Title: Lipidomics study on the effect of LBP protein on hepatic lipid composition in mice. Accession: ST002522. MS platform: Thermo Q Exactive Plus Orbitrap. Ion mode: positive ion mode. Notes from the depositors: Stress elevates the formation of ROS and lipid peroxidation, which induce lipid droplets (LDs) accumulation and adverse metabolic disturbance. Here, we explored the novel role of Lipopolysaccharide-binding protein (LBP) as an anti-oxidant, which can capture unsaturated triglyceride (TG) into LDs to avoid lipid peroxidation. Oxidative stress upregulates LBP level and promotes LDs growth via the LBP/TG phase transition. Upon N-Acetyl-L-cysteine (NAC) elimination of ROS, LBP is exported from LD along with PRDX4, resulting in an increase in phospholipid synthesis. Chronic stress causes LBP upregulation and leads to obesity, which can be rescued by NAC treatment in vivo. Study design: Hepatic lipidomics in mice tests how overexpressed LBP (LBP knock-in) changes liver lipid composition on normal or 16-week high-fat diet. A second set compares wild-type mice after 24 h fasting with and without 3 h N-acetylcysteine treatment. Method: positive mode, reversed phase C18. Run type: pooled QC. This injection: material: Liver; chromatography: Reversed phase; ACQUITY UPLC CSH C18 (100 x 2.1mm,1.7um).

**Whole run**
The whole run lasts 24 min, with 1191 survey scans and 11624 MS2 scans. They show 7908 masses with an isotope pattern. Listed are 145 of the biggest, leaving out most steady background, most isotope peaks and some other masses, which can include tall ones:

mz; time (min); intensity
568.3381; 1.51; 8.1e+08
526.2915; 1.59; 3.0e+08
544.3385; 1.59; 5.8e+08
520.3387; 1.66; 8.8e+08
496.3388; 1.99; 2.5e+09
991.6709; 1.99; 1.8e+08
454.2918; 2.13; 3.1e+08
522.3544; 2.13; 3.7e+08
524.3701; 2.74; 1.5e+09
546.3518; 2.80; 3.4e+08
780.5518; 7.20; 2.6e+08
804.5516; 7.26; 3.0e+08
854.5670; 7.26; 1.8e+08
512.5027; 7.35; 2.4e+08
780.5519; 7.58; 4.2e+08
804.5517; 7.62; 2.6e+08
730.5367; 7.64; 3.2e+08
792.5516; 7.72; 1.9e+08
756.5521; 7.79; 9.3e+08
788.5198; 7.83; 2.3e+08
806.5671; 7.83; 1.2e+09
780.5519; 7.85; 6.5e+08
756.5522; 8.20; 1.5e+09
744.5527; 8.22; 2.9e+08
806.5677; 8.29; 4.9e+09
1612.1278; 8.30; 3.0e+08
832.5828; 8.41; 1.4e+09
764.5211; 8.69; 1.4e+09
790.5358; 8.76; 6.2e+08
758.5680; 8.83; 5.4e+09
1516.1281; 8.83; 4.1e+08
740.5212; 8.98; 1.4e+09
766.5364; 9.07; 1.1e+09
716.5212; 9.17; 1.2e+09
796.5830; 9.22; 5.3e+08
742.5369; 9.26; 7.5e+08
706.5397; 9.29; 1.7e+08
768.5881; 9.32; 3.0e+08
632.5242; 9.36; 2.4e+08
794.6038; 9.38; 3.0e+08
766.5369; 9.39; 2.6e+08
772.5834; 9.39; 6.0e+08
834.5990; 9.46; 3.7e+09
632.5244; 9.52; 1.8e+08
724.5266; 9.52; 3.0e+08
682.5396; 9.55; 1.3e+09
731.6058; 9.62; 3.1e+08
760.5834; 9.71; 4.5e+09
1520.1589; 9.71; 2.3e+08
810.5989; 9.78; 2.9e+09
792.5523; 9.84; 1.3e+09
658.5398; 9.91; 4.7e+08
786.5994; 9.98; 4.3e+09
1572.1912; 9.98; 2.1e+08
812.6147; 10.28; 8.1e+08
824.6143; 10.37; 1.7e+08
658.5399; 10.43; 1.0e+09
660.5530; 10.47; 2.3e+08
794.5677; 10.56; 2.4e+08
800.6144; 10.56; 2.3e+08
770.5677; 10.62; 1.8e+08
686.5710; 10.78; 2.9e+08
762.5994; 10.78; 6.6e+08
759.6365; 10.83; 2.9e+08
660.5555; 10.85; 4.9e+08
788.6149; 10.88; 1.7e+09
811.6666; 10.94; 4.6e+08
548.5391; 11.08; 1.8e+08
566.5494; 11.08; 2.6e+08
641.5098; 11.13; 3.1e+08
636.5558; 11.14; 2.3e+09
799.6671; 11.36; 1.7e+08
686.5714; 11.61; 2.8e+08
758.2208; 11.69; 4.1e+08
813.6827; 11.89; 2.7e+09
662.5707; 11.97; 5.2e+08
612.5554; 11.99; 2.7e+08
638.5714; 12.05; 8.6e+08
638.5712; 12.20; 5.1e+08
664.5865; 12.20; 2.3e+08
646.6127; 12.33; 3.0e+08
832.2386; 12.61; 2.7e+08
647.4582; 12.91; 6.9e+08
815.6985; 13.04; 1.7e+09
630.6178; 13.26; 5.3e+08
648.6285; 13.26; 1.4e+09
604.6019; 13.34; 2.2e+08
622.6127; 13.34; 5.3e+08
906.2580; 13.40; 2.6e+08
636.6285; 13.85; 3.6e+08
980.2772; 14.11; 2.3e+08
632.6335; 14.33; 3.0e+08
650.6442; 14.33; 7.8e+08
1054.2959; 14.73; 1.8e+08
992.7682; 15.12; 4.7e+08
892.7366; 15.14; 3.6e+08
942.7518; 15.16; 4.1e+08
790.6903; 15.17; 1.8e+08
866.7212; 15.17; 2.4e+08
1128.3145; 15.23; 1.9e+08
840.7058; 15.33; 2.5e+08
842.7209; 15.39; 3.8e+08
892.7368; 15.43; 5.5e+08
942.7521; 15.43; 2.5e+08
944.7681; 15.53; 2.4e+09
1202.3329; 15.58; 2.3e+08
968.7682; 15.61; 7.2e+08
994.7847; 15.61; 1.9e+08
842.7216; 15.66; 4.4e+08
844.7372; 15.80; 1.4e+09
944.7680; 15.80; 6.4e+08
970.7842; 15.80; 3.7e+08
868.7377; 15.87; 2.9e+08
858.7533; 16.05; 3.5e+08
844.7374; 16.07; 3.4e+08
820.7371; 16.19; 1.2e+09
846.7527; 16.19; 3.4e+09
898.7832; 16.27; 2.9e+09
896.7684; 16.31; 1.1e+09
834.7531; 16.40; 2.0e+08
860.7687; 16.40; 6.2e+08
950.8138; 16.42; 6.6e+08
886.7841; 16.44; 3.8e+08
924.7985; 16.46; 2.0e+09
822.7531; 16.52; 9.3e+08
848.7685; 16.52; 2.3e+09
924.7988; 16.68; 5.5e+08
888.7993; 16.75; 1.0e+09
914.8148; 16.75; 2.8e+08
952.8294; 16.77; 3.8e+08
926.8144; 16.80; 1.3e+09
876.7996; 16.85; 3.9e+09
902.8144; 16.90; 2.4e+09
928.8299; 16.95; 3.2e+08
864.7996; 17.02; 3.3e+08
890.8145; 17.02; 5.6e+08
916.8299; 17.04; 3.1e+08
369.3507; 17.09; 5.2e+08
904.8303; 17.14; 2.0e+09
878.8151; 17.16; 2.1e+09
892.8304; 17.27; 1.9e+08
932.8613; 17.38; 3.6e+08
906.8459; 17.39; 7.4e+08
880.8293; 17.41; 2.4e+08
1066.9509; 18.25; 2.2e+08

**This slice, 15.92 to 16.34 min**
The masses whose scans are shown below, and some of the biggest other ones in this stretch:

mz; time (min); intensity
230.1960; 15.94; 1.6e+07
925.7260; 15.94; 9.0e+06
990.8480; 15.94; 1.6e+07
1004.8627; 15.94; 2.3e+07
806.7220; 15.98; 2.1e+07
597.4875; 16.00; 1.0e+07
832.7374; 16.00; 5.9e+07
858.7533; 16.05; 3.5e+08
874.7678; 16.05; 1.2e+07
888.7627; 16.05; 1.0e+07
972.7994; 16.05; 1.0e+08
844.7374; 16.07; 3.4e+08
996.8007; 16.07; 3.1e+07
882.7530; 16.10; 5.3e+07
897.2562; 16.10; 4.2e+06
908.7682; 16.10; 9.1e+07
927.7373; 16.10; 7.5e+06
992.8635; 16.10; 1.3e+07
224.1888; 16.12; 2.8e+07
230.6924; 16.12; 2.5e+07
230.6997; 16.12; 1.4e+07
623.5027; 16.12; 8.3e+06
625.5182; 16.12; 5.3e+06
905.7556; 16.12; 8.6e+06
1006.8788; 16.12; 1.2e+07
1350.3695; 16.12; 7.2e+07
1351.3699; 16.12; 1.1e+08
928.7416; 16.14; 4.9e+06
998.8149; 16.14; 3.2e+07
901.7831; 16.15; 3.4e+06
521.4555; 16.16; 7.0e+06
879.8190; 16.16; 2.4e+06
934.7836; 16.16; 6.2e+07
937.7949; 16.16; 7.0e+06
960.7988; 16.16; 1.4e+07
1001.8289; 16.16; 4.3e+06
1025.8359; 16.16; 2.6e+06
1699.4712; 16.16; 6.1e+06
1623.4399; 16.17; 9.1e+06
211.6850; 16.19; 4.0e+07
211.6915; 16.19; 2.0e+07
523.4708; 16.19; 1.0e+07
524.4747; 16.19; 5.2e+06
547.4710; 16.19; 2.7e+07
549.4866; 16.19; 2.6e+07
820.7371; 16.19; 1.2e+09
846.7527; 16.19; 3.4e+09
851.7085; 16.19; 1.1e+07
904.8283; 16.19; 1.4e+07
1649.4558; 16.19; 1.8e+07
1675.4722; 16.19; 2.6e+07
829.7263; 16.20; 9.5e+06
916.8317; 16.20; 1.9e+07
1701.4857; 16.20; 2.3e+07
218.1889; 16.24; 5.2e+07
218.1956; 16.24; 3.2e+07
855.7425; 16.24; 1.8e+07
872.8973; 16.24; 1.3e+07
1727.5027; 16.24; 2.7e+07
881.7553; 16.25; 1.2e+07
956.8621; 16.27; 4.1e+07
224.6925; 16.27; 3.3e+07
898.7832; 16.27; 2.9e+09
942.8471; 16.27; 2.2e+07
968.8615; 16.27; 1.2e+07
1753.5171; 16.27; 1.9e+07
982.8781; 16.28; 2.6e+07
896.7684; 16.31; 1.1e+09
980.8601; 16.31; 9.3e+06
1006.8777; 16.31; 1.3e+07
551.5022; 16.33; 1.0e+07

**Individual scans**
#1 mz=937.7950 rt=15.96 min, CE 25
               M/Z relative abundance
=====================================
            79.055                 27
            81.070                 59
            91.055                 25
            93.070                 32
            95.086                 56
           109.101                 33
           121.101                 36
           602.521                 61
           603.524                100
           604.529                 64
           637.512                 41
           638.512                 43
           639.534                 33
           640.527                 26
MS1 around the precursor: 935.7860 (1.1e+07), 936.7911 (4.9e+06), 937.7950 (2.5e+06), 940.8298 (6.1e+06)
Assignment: The ion is C59H105N2O6+. Another ion of the same compound would help confirm this.
Peak assignments: 79.055 C6H7+; 81.070 C6H9+; 91.055 C7H7+; 93.070 C7H9+; 95.086 C7H11+; 109.101 C8H13+; 121.101 C9H13+; 602.521 C41H66N2O+•

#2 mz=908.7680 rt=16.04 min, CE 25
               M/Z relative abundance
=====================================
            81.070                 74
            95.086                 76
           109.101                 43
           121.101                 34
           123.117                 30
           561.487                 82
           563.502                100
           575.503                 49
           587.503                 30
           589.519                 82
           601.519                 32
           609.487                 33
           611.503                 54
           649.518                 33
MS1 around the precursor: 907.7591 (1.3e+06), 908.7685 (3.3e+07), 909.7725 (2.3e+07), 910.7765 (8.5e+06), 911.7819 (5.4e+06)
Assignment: [M+NH4]+ of TG 55:7, C58H98O6 (rule-based lipid annotation).
Peak assignments: 81.070 C6H9+; 95.086 C7H11+; 109.101 C8H13+; 121.101 C9H13+; 123.117 C9H15+; 561.487 C36H65O4+; 563.502 C36H67O4+; 575.503 C37H67O4+; 587.503 C38H67O4+; 589.519 C38H69O4+; 601.519 C39H69O4+; 609.487 C40H65O4+; 611.503 C40H67O4+

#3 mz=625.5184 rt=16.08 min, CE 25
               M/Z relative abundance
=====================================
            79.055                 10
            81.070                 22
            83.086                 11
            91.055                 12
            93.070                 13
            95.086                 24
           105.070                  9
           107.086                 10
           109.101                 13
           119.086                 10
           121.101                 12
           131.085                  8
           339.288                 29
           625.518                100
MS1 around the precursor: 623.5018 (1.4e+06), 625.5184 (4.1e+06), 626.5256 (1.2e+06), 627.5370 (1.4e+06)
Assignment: The ion is C41H69O4+. Likely class: Glycerolipids.
Peak assignments: 79.055 C6H7+; 81.070 C6H9+; 83.086 C6H11+; 91.055 C7H7+; 93.070 C7H9+; 95.086 C7H11+; 105.070 C8H9+; 107.086 C8H11+; 109.101 C8H13+; 119.086 C9H11+; 121.101 C9H13+; 131.085 C10H11+; 625.518 C41H69O4+ precursor

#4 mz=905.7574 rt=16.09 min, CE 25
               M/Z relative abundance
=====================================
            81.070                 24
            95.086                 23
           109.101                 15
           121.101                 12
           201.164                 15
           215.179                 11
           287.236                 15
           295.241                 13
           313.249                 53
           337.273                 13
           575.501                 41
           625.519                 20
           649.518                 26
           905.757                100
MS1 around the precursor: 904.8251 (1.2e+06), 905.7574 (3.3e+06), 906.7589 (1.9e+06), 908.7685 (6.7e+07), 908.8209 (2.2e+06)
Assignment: Best ion formula, uncertain: C59H101O6+. Likely class: Glycerolipids.
Peak assignments: 81.070 C6H9+; 95.086 C7H11+; 109.101 C8H13+; 121.101 C9H13+; 201.164 C15H21+; 215.179 C16H23+; 625.519 C41H69O4+; 649.518 C43H69O4+; 905.757 C59H101O6+ precursor

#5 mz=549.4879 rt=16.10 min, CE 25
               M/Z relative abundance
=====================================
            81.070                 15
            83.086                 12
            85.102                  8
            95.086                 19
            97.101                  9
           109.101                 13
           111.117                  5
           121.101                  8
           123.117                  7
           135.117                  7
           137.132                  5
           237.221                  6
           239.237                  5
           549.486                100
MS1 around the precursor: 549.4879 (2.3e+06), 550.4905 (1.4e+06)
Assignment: Ion C35H65O4+, likely [M+H-H2O]+ of C35H66O5; structure open. Likely class: Glycerolipids.
Peak assignments: 81.070 C6H9+; 83.086 C6H11+; 85.102 C6H13+; 95.086 C7H11+; 97.101 C7H13+; 109.101 C8H13+; 111.117 C8H15+; 121.101 C9H13+; 123.117 C9H15+; 135.117 C10H15+; 137.132 C10H17+; 237.221 C16H29O+; 239.237 C16H31O+; 549.486 C35H65O4+ precursor

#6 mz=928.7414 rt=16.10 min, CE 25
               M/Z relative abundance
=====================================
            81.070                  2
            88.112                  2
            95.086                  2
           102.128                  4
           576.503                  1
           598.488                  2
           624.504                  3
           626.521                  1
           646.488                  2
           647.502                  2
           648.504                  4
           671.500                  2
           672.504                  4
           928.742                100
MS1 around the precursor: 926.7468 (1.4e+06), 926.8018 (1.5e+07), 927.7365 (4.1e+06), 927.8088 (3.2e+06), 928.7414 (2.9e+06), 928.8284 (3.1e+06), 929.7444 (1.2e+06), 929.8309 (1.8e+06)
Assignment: The ion is C59H100NaO6+. What was isolated is the M+1 isotope of that ion. The spectrum may be mixed.

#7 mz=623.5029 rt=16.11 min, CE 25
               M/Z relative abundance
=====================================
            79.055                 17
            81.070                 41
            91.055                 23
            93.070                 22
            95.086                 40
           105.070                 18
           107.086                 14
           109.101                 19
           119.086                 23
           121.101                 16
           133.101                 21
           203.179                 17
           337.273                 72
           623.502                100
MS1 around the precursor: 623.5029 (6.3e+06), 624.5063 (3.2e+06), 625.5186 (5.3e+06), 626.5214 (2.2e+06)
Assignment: The ion is C41H67O4+. Likely class: Glycerolipids.
Peak assignments: 79.055 C6H7+; 81.070 C6H9+; 91.055 C7H7+; 93.070 C7H9+; 95.086 C7H11+; 105.070 C8H9+; 107.086 C8H11+; 109.101 C8H13+; 119.086 C9H11+; 121.101 C9H13+; 133.101 C10H13+; 203.179 C15H23+; 623.502 C41H67O4+ precursor

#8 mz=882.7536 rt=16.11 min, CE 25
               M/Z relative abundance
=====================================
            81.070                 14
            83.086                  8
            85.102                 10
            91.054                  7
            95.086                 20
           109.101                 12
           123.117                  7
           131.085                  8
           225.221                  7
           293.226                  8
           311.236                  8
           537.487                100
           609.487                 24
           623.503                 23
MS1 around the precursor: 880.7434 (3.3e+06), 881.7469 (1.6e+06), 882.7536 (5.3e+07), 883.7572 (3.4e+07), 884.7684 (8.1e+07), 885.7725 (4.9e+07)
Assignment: Lipid: TG 53:6 (C56H96O6, [M+NH4]+). Sum composition; the individual chains are not resolved.
Peak assignments: 81.070 C6H9+; 83.086 C6H11+; 85.102 C6H13+; 91.054 C7H7+; 95.086 C7H11+; 109.101 C8H13+; 123.117 C9H15+; 131.085 C10H11+; 225.221 C15H29O+; 293.226 C22H29+; 311.236 C22H31O+; 537.487 C34H65O4+; 609.487 C40H65O4+; 623.503 C41H67O4+

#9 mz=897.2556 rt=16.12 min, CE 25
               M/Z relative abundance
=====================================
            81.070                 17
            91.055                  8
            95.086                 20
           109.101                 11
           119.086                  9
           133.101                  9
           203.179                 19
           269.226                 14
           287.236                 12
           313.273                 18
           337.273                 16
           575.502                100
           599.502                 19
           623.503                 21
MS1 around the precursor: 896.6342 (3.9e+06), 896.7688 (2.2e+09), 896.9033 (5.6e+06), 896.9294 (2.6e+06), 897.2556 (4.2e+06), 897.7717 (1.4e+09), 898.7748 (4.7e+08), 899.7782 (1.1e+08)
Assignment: By mass alone: 133.101 C10H13+, 119.086 C9H11+, 109.101 C8H13+, 95.086 C7H11+, 91.055 C7H7+, 81.070 C6H9+. The spectrum may be mixed.

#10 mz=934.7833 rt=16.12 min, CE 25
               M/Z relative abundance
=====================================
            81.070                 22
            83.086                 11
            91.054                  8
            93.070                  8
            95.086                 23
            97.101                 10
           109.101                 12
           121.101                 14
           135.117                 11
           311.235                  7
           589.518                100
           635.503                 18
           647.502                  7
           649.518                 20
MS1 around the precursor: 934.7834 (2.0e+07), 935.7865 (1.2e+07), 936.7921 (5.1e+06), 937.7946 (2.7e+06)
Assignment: triacylglycerol; TG 57:8; C60H100O6; [M+NH4]+. Sum composition; the individual chains are not resolved.
Peak assignments: 81.070 C6H9+; 83.086 C6H11+; 91.054 C7H7+; 93.070 C7H9+; 95.086 C7H11+; 97.101 C7H13+; 109.101 C8H13+; 121.101 C9H13+; 135.117 C10H15+; 589.518 C38H69O4+; 635.503 C42H67O4+; 647.502 C43H67O4+; 649.518 C43H69O4+

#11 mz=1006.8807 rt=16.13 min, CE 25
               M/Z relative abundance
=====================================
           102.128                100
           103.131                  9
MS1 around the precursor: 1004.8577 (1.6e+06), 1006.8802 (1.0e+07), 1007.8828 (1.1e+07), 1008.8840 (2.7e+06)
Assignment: Best ion formula, uncertain: C65H116NO6+.

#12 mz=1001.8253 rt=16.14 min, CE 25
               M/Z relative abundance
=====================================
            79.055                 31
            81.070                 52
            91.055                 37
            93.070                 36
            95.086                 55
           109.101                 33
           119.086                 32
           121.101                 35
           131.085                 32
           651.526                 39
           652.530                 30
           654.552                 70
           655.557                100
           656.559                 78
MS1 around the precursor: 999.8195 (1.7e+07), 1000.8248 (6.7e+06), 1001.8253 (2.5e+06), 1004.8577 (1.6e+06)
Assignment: The ion is C64H109N2O6+. Another ion of the same compound would help confirm this.
Peak assignments: 79.055 C6H7+; 81.070 C6H9+; 91.055 C7H7+; 93.070 C7H9+; 95.086 C7H11+; 109.101 C8H13+; 119.086 C9H11+; 121.101 C9H13+; 131.085 C10H11+; 651.526 C42H69NO4+•; 652.530 C42H70NO4+; 654.552 C45H70N2O+•; 655.557 C45H71N2O+

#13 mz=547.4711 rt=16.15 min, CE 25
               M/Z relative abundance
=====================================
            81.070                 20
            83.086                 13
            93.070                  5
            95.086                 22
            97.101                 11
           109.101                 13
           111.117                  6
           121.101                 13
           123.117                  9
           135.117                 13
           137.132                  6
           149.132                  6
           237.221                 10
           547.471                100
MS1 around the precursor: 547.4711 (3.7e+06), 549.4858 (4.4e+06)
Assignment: The ion is C35H63O4+. Likely class: Glycerolipids.
Peak assignments: 81.070 C6H9+; 83.086 C6H11+; 93.070 C7H9+; 95.086 C7H11+; 97.101 C7H13+; 109.101 C8H13+; 111.117 C8H15+; 121.101 C9H13+; 123.117 C9H15+; 135.117 C10H15+; 137.132 C10H17+; 149.132 C11H17+; 237.221 C16H29O+; 547.471 C35H63O4+ precursor

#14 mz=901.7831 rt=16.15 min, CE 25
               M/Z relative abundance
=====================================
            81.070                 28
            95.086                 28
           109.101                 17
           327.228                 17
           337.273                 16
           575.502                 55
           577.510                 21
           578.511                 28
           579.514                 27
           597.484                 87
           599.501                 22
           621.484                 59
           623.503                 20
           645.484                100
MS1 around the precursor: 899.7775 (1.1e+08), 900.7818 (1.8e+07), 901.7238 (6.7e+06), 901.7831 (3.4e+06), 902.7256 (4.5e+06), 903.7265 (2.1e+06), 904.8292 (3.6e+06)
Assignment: Best ion formula, uncertain: C55H106NaO7+. Another ion of the same compound would help confirm this. The spectrum may be mixed.

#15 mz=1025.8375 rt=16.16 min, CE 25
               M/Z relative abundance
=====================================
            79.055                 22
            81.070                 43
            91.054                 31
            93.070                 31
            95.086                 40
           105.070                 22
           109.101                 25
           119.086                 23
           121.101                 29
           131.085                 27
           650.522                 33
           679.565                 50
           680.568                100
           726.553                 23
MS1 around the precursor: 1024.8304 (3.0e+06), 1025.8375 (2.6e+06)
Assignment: Best ion formula, uncertain: C67H110NO6+. What was isolated is the M+1 isotope of that ion.

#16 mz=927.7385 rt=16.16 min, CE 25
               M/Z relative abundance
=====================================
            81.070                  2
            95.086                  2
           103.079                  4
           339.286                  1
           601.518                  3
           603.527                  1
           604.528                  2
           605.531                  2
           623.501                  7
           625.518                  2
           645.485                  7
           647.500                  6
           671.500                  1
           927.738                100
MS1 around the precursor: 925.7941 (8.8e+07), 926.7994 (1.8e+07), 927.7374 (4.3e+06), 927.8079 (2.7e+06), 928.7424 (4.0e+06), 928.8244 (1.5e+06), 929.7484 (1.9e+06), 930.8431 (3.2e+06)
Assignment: Ion C59H100NaO6+, likely [M+Na]+ of C59H100O6; structure open. Likely class: Glycerolipids.
Peak assignments: 81.070 C6H9+; 95.086 C7H11+; 339.286 C19H40NaO3+; 623.501 C39H68NaO4+; 645.485 C41H66NaO4+; 647.500 C41H68NaO4+; 671.500 C43H68NaO4+; 927.738 C59H100NaO6+ precursor

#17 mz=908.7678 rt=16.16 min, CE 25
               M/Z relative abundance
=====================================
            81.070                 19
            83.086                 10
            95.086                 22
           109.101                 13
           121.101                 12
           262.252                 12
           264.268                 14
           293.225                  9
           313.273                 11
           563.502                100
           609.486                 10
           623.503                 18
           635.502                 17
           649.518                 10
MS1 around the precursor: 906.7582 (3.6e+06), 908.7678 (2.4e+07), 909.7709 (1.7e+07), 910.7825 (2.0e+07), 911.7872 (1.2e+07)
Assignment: Level 3: TG 55:7 | C58H98O6 | [M+NH4]+.
Peak assignments: 81.070 C6H9+; 83.086 C6H11+; 95.086 C7H11+; 109.101 C8H13+; 121.101 C9H13+; 609.486 C40H65O4+; 623.503 C41H67O4+; 649.518 C43H69O4+

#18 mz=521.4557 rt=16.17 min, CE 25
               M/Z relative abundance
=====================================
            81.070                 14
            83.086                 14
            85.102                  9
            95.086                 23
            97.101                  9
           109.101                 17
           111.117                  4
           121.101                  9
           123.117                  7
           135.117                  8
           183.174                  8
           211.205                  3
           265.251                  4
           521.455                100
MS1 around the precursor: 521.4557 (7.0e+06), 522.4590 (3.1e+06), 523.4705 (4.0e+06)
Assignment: The ion is C33H61O4+. Likely class: Glycerolipids.
Peak assignments: 81.070 C6H9+; 83.086 C6H11+; 85.102 C6H13+; 95.086 C7H11+; 97.101 C7H13+; 109.101 C8H13+; 111.117 C8H15+; 121.101 C9H13+; 123.117 C9H15+; 135.117 C10H15+; 183.174 C12H23O+; 521.455 C33H61O4+ precursor

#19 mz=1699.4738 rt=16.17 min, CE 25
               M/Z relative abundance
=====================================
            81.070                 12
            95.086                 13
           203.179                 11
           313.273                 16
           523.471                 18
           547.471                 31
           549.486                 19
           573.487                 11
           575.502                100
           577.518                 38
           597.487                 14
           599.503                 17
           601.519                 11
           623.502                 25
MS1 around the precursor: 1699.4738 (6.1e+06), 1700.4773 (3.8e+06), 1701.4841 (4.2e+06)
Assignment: The ion is C108H196NO12+. Another ion of the same compound would help confirm this. Much of the strong signal is not assigned to this ion.

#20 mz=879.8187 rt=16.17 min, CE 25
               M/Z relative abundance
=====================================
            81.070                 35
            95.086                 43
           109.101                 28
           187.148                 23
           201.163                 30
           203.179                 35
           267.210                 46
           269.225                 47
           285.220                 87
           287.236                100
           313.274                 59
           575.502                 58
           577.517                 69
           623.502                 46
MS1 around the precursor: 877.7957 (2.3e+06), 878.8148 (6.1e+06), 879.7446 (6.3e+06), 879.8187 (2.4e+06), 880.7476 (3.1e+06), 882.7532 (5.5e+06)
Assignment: The ion is C55H108NO6+. What was isolated is the M+1 isotope of that ion. The spectrum may be mixed.

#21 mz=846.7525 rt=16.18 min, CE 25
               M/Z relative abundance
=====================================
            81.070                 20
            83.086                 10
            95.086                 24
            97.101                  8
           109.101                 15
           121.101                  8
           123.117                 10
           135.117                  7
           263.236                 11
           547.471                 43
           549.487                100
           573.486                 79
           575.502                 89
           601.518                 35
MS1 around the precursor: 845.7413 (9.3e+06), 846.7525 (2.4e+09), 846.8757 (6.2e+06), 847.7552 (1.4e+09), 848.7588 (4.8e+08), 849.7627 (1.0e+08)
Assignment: [M+NH4]+ of TG 50:3, C53H96O6 (rule-based lipid annotation).
Peak assignments: 81.070 C6H9+; 83.086 C6H11+; 95.086 C7H11+; 97.101 C7H13+; 109.101 C8H13+; 121.101 C9H13+; 123.117 C9H15+; 135.117 C10H15+; 263.236 C18H31O+; 547.471 C35H63O4+; 549.487 C35H65O4+; 575.502 C37H67O4+; 601.518 C39H69O4+

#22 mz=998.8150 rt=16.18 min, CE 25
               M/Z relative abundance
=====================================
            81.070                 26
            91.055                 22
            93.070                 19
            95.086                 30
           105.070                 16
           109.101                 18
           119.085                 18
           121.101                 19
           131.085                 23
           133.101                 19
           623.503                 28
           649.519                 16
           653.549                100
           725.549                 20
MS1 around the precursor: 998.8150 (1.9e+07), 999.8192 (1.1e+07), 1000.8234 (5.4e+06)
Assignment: [M+NH4]+ of TG 62:11, C65H104O6 (rule-based lipid annotation).
Peak assignments: 81.070 C6H9+; 91.055 C7H7+; 93.070 C7H9+; 95.086 C7H11+; 105.070 C8H9+; 109.101 C8H13+; 119.085 C9H11+; 121.101 C9H13+; 131.085 C10H11+; 133.101 C10H13+; 623.503 C41H67O4+; 649.519 C43H69O4+; 653.549 C43H73O4+; 725.549 C49H73O4+

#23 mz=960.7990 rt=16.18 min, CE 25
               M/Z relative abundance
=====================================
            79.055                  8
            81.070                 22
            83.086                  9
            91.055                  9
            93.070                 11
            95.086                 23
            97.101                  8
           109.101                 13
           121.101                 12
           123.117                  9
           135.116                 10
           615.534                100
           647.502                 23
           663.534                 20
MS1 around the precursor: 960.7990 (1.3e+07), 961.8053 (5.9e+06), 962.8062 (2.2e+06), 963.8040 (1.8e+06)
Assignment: Level 3: TG 59:9 | C62H102O6 | [M+NH4]+.
Peak assignments: 79.055 C6H7+; 81.070 C6H9+; 83.086 C6H11+; 91.055 C7H7+; 93.070 C7H9+; 95.086 C7H11+; 97.101 C7H13+; 109.101 C8H13+; 121.101 C9H13+; 123.117 C9H15+; 135.116 C10H15+; 615.534 C40H71O4+; 647.502 C43H67O4+; 663.534 C44H71O4+

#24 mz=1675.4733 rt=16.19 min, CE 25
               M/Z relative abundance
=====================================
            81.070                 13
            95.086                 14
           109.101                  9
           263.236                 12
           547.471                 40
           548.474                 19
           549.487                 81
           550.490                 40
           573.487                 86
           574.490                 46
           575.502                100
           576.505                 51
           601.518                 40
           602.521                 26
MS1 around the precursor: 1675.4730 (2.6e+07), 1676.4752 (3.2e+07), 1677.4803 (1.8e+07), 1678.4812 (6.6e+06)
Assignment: Elutes with scan 21, and together they fit one molecule, C53H96O6, as [M+NH4]+ there and [2M+NH4]+ here. The ion is then C106H196NO12+.

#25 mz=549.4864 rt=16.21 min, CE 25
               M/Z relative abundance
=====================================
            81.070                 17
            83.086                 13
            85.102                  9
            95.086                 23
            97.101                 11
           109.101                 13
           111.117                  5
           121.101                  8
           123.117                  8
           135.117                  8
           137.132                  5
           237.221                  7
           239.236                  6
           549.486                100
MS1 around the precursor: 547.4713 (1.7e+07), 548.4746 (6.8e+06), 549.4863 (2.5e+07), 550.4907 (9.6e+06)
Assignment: Elutes with scan 21, whose fragments include this mass, so it may be a piece broken off in the ion source. Without that clue: The ion is C35H65O4+. Likely class: Glycerolipids.
Peak assignments: 81.070 C6H9+; 83.086 C6H11+; 85.102 C6H13+; 95.086 C7H11+; 97.101 C7H13+; 109.101 C8H13+; 111.117 C8H15+; 121.101 C9H13+; 123.117 C9H15+; 135.117 C10H15+; 137.132 C10H17+; 237.221 C16H29O+; 549.486 C35H65O4+ precursor

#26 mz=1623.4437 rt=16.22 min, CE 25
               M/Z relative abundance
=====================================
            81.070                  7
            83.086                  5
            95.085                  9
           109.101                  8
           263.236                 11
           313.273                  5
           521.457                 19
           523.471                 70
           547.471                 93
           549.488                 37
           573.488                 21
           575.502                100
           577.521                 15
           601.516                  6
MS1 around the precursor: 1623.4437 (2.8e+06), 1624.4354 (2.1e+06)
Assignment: The ion is C102H192NO12+. Another ion of the same compound would help confirm this. Much of the strong signal is not assigned to this ion.

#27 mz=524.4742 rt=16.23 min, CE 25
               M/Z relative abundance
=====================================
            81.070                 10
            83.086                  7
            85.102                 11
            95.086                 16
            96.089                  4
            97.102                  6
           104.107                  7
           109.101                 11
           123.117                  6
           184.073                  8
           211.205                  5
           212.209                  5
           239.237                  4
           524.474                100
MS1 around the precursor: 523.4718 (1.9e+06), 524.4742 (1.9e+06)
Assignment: By mass alone: 123.117 C9H15+, 109.101 C8H13+, 104.107 C5H14NO+, 97.102 C7H13+, 95.086 C7H11+, 85.102 C6H13+, 83.086 C6H11+, 81.070 C6H9+. Often a marker: 104.107 (choline); isomers are possible.

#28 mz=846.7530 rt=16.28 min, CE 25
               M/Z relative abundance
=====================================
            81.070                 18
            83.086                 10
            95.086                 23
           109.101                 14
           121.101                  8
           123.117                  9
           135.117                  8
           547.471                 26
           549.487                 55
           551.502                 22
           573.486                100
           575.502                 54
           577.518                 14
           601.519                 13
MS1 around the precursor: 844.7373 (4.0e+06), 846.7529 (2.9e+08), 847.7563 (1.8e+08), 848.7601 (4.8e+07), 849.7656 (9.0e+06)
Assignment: Lipid: TG 50:3 (C53H96O6, [M+NH4]+).
Peak assignments: 81.070 C6H9+; 83.086 C6H11+; 95.086 C7H11+; 109.101 C8H13+; 121.101 C9H13+; 123.117 C9H15+; 135.117 C10H15+; 547.471 C35H63O4+; 549.487 C35H65O4+; 575.502 C37H67O4+; 577.518 C37H69O4+; 601.519 C39H69O4+

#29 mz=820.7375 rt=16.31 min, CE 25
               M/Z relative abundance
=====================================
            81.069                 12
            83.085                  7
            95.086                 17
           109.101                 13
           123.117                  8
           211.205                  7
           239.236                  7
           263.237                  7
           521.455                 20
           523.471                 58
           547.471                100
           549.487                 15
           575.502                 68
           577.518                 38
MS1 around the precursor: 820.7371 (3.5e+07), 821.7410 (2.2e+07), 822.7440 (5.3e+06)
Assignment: triacylglycerol; TG 48:2; C51H94O6; [M+NH4]+.
Peak assignments: 81.069 C6H9+; 83.085 C6H11+; 95.086 C7H11+; 109.101 C8H13+; 123.117 C9H15+; 263.237 C18H31O+; 523.471 C33H63O4+; 547.471 C35H63O4+; 549.487 C35H65O4+; 575.502 C37H67O4+

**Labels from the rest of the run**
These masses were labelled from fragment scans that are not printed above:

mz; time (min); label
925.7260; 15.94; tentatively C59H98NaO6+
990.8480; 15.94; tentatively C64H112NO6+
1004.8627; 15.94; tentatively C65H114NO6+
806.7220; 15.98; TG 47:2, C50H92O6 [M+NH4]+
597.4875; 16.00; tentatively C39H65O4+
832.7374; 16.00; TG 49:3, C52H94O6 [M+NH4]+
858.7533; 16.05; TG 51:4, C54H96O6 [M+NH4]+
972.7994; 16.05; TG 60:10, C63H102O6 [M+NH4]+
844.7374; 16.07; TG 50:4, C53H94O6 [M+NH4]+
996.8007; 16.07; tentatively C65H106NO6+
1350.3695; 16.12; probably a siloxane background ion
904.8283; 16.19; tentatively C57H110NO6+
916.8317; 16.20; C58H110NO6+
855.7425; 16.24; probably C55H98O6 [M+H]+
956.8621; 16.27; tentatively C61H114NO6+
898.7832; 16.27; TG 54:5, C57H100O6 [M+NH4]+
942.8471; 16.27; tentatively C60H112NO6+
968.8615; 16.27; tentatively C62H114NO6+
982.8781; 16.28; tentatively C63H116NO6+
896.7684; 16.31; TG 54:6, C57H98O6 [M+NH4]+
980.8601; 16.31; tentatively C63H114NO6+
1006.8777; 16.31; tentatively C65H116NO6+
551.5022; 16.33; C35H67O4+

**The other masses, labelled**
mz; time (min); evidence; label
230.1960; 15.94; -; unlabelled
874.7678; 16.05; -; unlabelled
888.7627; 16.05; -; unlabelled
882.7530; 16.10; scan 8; TG 53:6, C56H96O6 [M+NH4]+
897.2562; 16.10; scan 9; unlabelled
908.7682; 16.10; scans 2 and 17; TG 55:7, C58H98O6 [M+NH4]+
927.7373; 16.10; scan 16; probably C59H100O6 [M+Na]+
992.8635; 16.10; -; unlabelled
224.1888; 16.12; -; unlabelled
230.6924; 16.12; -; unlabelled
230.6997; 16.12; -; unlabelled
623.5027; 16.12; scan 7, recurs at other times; C41H67O4+ (perhaps background, or a peak's tail)
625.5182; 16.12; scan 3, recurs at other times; C41H69O4+ (perhaps background, or a peak's tail)
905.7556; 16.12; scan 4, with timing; probably [M+H]+ of the molecule that gives 927.7373 (C59H100O6)
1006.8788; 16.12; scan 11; tentatively C65H116NO6+
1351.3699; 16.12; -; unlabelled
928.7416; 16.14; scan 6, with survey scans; probably an isotope peak of 927.7373
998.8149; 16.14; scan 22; TG 62:11, C65H104O6 [M+NH4]+
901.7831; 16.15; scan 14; tentatively C55H106NaO7+ (the spectrum may be mixed)
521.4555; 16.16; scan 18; C33H61O4+
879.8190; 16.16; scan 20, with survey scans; probably an isotope peak of 878.8154
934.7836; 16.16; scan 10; TG 57:8, C60H100O6 [M+NH4]+
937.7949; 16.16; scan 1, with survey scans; probably an isotope peak of 934.7836, and not the ion that its scan alone suggests
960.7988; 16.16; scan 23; TG 59:9, C62H102O6 [M+NH4]+
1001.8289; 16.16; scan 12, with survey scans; probably an isotope peak of 998.8149, and not the ion that its scan alone suggests
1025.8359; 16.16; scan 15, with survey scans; probably an isotope peak of 1024.8304
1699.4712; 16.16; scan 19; probably C108H196NO12+ (the spectrum may be mixed)
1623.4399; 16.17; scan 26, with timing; probably [2M+NH4]+ of the molecule that gives 820.7371 (TG 48:2)
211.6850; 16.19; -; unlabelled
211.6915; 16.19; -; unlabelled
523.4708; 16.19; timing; probably an in-source fragment of the molecule that gives 820.7371 (TG 48:2)
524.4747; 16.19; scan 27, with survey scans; probably an isotope peak of 523.4708
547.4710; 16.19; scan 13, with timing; C35H63O4+, probably an in-source fragment of the molecule that gives 846.7527 (TG 50:3)
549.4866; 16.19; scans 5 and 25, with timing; C35H65O4+, probably an in-source fragment of the molecule that gives 846.7527 (TG 50:3)
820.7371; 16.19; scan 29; TG 48:2, C51H94O6 [M+NH4]+
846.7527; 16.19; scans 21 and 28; TG 50:3, C53H96O6 [M+NH4]+
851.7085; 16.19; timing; probably [M+Na]+ of the molecule that gives 846.7527 (TG 50:3)
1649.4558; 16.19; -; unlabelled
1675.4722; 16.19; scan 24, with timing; probably [2M+NH4]+ of the molecule that gives 846.7527 (TG 50:3)
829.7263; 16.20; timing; probably [M+H]+ of the molecule that gives 846.7527 (TG 50:3)
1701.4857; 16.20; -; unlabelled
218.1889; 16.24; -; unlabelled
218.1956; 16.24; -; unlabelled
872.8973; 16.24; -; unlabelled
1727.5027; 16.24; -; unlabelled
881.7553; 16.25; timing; probably [M+H]+ of the molecule that gives 898.7832 (TG 54:5)
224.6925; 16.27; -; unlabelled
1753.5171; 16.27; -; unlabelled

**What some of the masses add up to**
- At 16.10 min, 2 masses probably come from one molecule, C59H100O6: 927.7373 [M+Na]+ and 905.7556 [M+H]+.
- At 16.19 min, 6 masses probably come from one molecule, TG 50:3 (C53H96O6): 846.7527 [M+NH4]+, 829.7263 [M+H]+, 851.7085 [M+Na]+, 1675.4722 [2M+NH4]+, 547.4710 fragment and 549.4866 fragment.
- At 16.19 min, 3 masses probably come from one molecule, TG 48:2 (C51H94O6): 820.7371 [M+NH4]+, 1623.4399 [2M+NH4]+ and 523.4708 fragment.
- At 16.27 min, 2 masses probably come from one molecule, TG 54:5 (C57H100O6): 898.7832 [M+NH4]+ and 881.7553 [M+H]+.